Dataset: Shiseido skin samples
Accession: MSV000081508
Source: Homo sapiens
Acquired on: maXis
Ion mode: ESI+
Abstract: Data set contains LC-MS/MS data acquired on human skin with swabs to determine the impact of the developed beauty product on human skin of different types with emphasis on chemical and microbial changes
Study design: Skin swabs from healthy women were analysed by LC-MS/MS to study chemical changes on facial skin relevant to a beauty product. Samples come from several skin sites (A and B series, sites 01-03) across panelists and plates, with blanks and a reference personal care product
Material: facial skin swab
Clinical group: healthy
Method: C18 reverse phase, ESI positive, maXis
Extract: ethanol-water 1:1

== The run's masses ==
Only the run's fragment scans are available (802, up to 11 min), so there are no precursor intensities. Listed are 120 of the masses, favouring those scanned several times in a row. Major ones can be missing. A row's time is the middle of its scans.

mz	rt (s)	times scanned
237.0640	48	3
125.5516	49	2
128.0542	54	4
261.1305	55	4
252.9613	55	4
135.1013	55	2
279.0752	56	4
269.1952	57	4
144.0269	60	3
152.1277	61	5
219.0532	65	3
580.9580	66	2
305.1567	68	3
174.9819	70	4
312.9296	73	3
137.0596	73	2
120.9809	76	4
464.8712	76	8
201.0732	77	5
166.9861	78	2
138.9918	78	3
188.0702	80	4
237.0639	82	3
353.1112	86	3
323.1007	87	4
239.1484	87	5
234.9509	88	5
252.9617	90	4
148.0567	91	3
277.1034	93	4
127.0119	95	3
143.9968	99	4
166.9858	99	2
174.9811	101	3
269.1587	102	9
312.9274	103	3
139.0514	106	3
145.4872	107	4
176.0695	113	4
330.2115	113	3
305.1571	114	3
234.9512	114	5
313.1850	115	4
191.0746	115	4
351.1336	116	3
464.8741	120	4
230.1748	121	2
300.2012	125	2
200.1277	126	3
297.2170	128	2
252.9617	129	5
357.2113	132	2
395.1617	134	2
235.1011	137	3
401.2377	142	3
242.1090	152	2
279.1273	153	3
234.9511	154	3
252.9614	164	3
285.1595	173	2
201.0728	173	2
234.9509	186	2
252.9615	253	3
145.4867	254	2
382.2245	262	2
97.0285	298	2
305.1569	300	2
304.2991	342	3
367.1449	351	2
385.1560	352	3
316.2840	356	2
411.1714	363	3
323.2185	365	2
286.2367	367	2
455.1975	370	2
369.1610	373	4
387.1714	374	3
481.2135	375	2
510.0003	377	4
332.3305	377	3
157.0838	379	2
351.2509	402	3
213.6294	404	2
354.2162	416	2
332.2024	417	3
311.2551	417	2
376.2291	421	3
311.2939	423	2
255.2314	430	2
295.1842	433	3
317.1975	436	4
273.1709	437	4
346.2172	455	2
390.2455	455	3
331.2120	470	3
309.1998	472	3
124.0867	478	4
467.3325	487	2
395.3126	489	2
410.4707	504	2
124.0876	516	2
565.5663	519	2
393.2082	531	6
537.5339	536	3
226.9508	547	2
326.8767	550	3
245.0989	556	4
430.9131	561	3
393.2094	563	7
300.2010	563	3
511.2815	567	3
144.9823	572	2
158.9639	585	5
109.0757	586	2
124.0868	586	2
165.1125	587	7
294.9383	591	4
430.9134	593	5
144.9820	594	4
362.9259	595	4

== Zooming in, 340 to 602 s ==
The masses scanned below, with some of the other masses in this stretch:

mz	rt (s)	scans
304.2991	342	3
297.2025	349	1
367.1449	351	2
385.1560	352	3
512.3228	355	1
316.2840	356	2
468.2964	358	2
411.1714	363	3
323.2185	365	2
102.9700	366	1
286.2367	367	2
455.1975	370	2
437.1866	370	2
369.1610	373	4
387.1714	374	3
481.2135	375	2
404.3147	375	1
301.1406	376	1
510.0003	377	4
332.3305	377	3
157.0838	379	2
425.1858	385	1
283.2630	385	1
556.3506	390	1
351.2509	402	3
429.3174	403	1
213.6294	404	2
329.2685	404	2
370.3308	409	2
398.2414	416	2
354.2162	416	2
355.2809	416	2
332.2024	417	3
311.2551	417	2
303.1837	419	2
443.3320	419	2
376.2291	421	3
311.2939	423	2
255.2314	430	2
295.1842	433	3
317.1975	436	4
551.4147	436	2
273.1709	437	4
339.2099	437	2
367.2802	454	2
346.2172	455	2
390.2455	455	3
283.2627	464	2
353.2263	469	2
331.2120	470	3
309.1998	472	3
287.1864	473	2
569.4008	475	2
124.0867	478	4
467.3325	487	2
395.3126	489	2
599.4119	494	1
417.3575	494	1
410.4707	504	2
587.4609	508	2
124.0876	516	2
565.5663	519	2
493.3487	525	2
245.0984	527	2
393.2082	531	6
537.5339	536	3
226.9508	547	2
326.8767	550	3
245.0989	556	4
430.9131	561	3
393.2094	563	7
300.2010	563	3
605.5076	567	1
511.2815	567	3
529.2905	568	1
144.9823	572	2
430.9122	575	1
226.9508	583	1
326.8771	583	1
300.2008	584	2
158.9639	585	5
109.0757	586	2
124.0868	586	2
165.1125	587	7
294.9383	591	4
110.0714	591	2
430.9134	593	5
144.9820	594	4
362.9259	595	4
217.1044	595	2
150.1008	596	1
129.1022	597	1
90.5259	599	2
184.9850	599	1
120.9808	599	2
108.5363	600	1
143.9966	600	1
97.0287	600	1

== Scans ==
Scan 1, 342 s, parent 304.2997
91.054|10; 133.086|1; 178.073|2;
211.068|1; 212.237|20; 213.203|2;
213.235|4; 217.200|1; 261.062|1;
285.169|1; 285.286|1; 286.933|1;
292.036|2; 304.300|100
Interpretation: Composition C21H38N+; not identified further. (p = 0.98). Likely class: Benzene and substituted derivatives. A better scan would help confirm this.
Assigned peaks:
  m/z 91.054 C7H7+
  m/z 212.237 C14H30N+
  m/z 304.300 C21H38N+ precursor

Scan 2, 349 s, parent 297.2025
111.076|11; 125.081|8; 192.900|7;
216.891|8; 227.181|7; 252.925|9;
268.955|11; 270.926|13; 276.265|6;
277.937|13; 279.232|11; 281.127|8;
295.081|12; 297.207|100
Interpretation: Composition C15H30NaO4+; not identified further. This ion alone may not settle the call.

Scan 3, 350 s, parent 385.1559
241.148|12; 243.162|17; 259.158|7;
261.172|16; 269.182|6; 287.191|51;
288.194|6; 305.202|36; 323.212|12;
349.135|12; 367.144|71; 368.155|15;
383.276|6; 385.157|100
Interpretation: Candidate ion formulas, none certain: C21H25N2O3S+ 0.08. Neutral losses: H2O to 367.144, 2 H2O to 349.135, SO3 to 305.202.

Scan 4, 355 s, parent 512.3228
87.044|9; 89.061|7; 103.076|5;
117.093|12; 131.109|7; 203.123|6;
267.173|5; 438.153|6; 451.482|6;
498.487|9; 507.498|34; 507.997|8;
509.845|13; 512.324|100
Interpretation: Low-mass fragments fit 89.061 C4H9O2+, 87.044 C4H7O2+.

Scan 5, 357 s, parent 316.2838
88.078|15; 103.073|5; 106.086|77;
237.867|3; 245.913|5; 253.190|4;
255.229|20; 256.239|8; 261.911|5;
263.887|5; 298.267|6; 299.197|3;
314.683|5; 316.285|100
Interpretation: Best ion formula, uncertain: C18H38NO3+. A better scan would help confirm this. (p = 0.72).
Assigned peaks:
  m/z 106.086 C4H12NO2+
  m/z 255.229 C16H31O2+
  m/z 316.285 C18H38NO3+ precursor
Possible structures for C18H37NO3 [M+H]+ (probability):
  N,N-bis(2-hydroxyethyl)tetradecanamide, CCCCCCCCCCCCCC(=O)N(CCO)CCO 22%
  other 78%

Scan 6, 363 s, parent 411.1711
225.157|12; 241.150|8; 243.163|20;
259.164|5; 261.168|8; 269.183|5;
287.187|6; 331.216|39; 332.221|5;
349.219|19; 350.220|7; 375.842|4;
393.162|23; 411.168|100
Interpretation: Neutral losses: H2O to 393.162, SO3 to 331.216.

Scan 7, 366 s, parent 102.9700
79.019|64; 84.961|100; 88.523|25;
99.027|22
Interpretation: Reads as inorganic or metal-containing ion. A better scan would help confirm this. (p = 0.76)

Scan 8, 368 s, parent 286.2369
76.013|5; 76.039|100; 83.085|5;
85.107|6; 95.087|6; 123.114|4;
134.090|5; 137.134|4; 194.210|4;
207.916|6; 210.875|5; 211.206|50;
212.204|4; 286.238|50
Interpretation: Likely Gly-C14:0, CCCCCCCCCCCCCC(=O)NCC(=O)O or a close isomer (C16H31NO3, [M+H]+). A better scan would help confirm this. (p = 0.78).
Assigned peaks:
  m/z 76.039 C2H6NO2+
  m/z 83.085 C6H11+
  m/z 95.087 C7H11+
  m/z 137.134 C10H17+
  m/z 211.206 C14H27O+
  m/z 286.238 C16H32NO3+ precursor
Possible structures for C16H31NO3 [M+H]+ (probability):
  Gly-C14:0, CCCCCCCCCCCCCC(=O)NCC(=O)O 35%
  other 65%

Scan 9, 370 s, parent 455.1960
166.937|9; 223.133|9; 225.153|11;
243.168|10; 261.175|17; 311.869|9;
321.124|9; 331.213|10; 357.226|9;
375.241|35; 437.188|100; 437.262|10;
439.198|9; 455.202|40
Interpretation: Neutral losses: H2O to 437.188, SO3 to 375.241.

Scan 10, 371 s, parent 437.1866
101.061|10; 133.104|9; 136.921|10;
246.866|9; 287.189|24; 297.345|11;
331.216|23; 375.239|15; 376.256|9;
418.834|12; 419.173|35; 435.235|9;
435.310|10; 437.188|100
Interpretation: Candidate ion formulas, none certain: C20H29N4O5S+ 0.23. Neutral losses: H2O to 419.173. Low-mass fragments fit 101.061 C5H9O2+.

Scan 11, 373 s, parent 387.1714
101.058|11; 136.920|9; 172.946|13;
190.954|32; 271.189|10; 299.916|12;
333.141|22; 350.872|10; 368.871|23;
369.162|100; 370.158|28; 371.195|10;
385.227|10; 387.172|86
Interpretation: Neutral losses: H2O to 369.162, 3 H2O to 333.141.

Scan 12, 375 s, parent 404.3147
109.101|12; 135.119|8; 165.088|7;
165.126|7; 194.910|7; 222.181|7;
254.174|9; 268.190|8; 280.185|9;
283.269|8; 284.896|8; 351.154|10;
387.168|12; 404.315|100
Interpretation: Best ion formula, uncertain: C25H42NO3+.

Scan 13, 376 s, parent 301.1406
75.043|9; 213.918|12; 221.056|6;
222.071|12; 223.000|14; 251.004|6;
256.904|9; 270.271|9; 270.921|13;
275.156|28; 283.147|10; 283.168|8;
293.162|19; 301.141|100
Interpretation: Composition C16H22NaO4+; not identified further. This ion alone may not settle the call. Some main peaks are unassigned, so the spectrum may be mixed.

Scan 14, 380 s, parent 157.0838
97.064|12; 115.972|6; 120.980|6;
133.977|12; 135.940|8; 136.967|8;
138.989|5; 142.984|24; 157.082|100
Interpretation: Reads as inorganic or metal-containing ion. A better scan would help confirm this. (p = 0.72)

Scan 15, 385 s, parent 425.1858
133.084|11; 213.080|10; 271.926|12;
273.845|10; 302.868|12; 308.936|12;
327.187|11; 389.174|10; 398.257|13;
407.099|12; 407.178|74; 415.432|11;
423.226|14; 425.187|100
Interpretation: Candidate ion formulas, none certain: C27H25N2O3+ 0.39; C20H30N2O6P+ 0.19. Neutral losses: H2O to 407.178.

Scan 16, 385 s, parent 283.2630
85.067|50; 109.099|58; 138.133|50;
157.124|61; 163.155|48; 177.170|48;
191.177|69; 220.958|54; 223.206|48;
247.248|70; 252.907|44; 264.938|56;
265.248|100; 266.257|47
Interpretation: Best ion formula, uncertain: C18H35O2+. Some main peaks are unassigned, so the spectrum may be mixed.

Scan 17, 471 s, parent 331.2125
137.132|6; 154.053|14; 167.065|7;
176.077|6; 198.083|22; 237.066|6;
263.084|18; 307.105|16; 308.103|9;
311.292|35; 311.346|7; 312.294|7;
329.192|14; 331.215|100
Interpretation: No annotation.

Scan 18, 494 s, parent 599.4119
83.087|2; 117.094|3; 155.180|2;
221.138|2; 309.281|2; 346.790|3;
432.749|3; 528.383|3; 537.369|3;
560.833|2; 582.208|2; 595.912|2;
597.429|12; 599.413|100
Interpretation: Low-mass fragments fit 155.180 C11H23+, 83.087 C6H11+.

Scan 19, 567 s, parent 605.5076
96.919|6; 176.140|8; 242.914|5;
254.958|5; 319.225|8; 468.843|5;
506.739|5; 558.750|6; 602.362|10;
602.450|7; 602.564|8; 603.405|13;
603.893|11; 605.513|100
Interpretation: Best ion formula, uncertain: C36H70NaO5+. This ion alone may not settle the call.

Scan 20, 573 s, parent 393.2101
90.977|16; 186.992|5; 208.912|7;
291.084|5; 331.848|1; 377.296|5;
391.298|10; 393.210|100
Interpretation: Composition C16H34NaO9+; not identified further. This ion alone may not settle the call.

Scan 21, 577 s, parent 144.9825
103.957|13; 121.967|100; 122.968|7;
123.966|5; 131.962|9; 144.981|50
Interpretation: Reads as inorganic or metal-containing ion. (p = 0.80)

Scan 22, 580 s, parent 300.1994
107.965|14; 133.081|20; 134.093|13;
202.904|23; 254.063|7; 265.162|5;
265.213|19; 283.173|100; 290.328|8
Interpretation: Best ion formula, uncertain: C19H26NO2+. A better scan would help confirm this.

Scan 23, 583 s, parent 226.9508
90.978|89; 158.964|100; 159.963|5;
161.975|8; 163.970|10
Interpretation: Reads as salt cluster ion. (p = 0.80)

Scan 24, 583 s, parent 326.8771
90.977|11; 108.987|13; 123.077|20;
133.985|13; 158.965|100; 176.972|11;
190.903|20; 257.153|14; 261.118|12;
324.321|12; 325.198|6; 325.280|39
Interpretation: Reads as inorganic or metal-containing ion. A better scan would help confirm this. (p = 0.76)

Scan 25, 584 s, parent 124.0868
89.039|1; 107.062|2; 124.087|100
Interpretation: C6H10N3+; most likely C6H9N3 as [M+H]+. No structure assigned. A better scan would help confirm this. (p = 0.92).
Assigned peaks:
  m/z 107.062 C6H7N2+
  m/z 124.087 C6H10N3+ precursor
Possible structures for C6H9N3 [M+H]+ (probability):
  2-amino-4,6-dimethylpyrimidine, Cc1cc(C)nc(N)n1 41%
  2,5-dimethylpyrimidin-4-amine, Cc1ncc(C)c(N)n1 4%
  other 55%

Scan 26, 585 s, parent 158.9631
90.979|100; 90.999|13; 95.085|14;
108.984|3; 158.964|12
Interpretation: Reads as salt cluster ion. (p = 0.80)

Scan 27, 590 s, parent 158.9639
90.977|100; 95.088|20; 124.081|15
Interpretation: Reads as salt cluster ion. A better scan would help confirm this. (p = 0.94)

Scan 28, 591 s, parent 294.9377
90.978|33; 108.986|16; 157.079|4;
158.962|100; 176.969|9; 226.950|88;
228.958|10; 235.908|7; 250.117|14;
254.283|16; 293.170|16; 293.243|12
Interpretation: Reads as salt cluster ion. (p = 0.97)

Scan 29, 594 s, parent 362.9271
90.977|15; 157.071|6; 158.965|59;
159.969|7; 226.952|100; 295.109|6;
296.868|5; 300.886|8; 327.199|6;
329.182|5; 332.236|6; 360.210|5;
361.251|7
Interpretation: Reads as salt cluster ion. (p = 0.80)

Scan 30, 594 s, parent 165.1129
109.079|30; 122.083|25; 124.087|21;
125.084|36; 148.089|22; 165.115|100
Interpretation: Best ion formula, uncertain: C8H13N4+. A better scan would help confirm this. (p = 0.77).
Assigned peaks:
  m/z 124.087 C6H10N3+
  m/z 125.084 C5H9N4+
  m/z 148.089 C8H10N3+
  m/z 165.115 C8H13N4+ precursor

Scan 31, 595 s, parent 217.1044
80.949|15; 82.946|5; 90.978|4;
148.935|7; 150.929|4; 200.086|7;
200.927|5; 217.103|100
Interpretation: Reads as inorganic or metal-containing ion. A better scan would help confirm this. (p = 0.74)

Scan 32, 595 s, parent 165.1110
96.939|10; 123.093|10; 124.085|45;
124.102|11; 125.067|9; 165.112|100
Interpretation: C6H14N4Na+; most likely C6H14N4 as [M+Na]+. No structure assigned. A better scan would help confirm this. (p = 0.72).
Assigned peaks:
  m/z 124.085 C4H11N3Na+
  m/z 165.112 C6H14N4Na+ precursor

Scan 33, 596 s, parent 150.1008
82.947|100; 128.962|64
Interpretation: Best ion formula, uncertain: C8H12N3+. A better scan would help confirm this.

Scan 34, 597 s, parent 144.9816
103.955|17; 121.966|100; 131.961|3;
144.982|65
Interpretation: Reads as inorganic or metal-containing ion. (p = 0.80)

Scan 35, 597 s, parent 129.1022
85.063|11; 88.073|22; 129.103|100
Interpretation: Composition C6H13N2O+; not identified further. A better scan would help confirm this.

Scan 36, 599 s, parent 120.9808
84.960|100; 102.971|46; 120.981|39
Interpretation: Neutral losses: H2O to 102.971, 2 H2O to 84.960.

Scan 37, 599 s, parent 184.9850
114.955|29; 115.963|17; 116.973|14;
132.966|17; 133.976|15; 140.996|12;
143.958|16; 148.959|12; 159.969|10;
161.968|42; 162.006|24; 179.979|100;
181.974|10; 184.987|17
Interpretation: Reads as inorganic or metal-containing ion. A better scan would help confirm this. (p = 0.78)

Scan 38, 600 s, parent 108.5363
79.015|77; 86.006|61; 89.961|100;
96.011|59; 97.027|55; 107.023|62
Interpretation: Reads as inorganic or metal-containing ion. A better scan would help confirm this. (p = 0.70)

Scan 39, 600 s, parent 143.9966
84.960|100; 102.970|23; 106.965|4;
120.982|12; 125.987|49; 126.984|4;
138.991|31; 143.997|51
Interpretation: Reads as inorganic or metal-containing ion. (p = 0.80)

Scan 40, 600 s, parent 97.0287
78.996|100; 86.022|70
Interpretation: Best ion formula, uncertain: C5H5O2+. A better scan would help confirm this.

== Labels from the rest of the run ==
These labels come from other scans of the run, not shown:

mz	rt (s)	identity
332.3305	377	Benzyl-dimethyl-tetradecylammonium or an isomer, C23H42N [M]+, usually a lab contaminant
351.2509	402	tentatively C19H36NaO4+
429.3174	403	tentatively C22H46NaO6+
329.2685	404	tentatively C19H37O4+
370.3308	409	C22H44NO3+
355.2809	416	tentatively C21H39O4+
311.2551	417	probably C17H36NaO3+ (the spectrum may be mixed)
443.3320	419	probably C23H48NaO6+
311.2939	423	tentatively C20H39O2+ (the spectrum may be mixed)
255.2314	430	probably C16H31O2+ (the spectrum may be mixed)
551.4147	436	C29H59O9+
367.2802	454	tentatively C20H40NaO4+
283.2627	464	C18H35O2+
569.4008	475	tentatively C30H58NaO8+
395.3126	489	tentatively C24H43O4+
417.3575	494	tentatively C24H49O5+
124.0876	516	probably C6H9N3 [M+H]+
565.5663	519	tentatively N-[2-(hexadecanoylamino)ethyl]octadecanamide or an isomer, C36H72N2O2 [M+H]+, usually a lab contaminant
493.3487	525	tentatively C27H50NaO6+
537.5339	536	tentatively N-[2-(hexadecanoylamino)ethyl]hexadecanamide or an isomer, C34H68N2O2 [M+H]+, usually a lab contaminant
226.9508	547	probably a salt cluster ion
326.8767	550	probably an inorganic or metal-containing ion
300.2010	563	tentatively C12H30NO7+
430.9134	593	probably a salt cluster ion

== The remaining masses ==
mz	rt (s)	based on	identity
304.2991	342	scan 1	probably C21H38N+
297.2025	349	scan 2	probably C15H30NaO4+
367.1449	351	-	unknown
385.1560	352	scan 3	unknown
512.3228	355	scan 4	unknown
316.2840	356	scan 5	tentatively C18H38NO3+
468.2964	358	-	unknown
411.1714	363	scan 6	unknown
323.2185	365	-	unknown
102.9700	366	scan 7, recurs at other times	probably an inorganic or metal-containing ion (perhaps background, or a peak's tail)
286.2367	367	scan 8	likely Gly-C14:0 or an isomer, C16H31NO3 [M+H]+
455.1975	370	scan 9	unknown
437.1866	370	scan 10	unknown
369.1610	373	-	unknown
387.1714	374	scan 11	unknown
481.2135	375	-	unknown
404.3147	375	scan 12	tentatively C25H42NO3+
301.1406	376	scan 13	probably C16H22NaO4+ (the spectrum may be mixed)
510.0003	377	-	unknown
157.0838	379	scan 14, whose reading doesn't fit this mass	unknown
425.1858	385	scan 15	unknown
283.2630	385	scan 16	tentatively C18H35O2+ (the spectrum may be mixed)
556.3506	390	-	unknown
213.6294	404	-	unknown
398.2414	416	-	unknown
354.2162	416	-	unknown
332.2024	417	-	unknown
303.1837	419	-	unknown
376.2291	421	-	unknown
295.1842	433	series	probably an ethoxylated polymer, one of a series 44.026 Da apart in neutral mass
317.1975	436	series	probably an ethoxylated polymer, one of a series 44.026 Da apart in neutral mass
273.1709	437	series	probably an ethoxylated polymer, one of a series 44.026 Da apart in neutral mass
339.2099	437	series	probably an ethoxylated polymer, one of a series 44.026 Da apart in neutral mass
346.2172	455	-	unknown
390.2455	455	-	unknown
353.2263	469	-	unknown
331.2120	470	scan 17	unknown
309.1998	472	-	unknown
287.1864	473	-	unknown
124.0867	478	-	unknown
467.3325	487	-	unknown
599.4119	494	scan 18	unknown
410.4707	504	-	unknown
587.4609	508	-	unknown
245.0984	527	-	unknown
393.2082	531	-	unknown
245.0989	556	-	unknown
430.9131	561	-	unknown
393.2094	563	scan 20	probably C16H34NaO9+
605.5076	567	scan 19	tentatively C36H70NaO5+
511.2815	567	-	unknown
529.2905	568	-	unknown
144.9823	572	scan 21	probably an inorganic or metal-containing ion
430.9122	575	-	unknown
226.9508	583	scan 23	probably a salt cluster ion
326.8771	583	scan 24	probably an inorganic or metal-containing ion
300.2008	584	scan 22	tentatively C19H26NO2+
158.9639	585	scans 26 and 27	probably a salt cluster ion
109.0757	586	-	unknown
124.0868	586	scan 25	probably C6H9N3 [M+H]+
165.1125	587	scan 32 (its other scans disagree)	probably C6H14N4 [M+Na]+
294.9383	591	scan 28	probably a salt cluster ion
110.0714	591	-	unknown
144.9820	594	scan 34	probably an inorganic or metal-containing ion
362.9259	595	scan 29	probably a salt cluster ion
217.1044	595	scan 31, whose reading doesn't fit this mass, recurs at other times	unknown (perhaps background, or a peak's tail)
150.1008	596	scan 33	tentatively C8H12N3+
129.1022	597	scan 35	probably C6H13N2O+
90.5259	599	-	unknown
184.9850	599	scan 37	probably an inorganic or metal-containing ion
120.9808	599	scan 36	unknown
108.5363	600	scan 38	probably an inorganic or metal-containing ion
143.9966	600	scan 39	probably an inorganic or metal-containing ion
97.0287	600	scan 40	tentatively C5H5O2+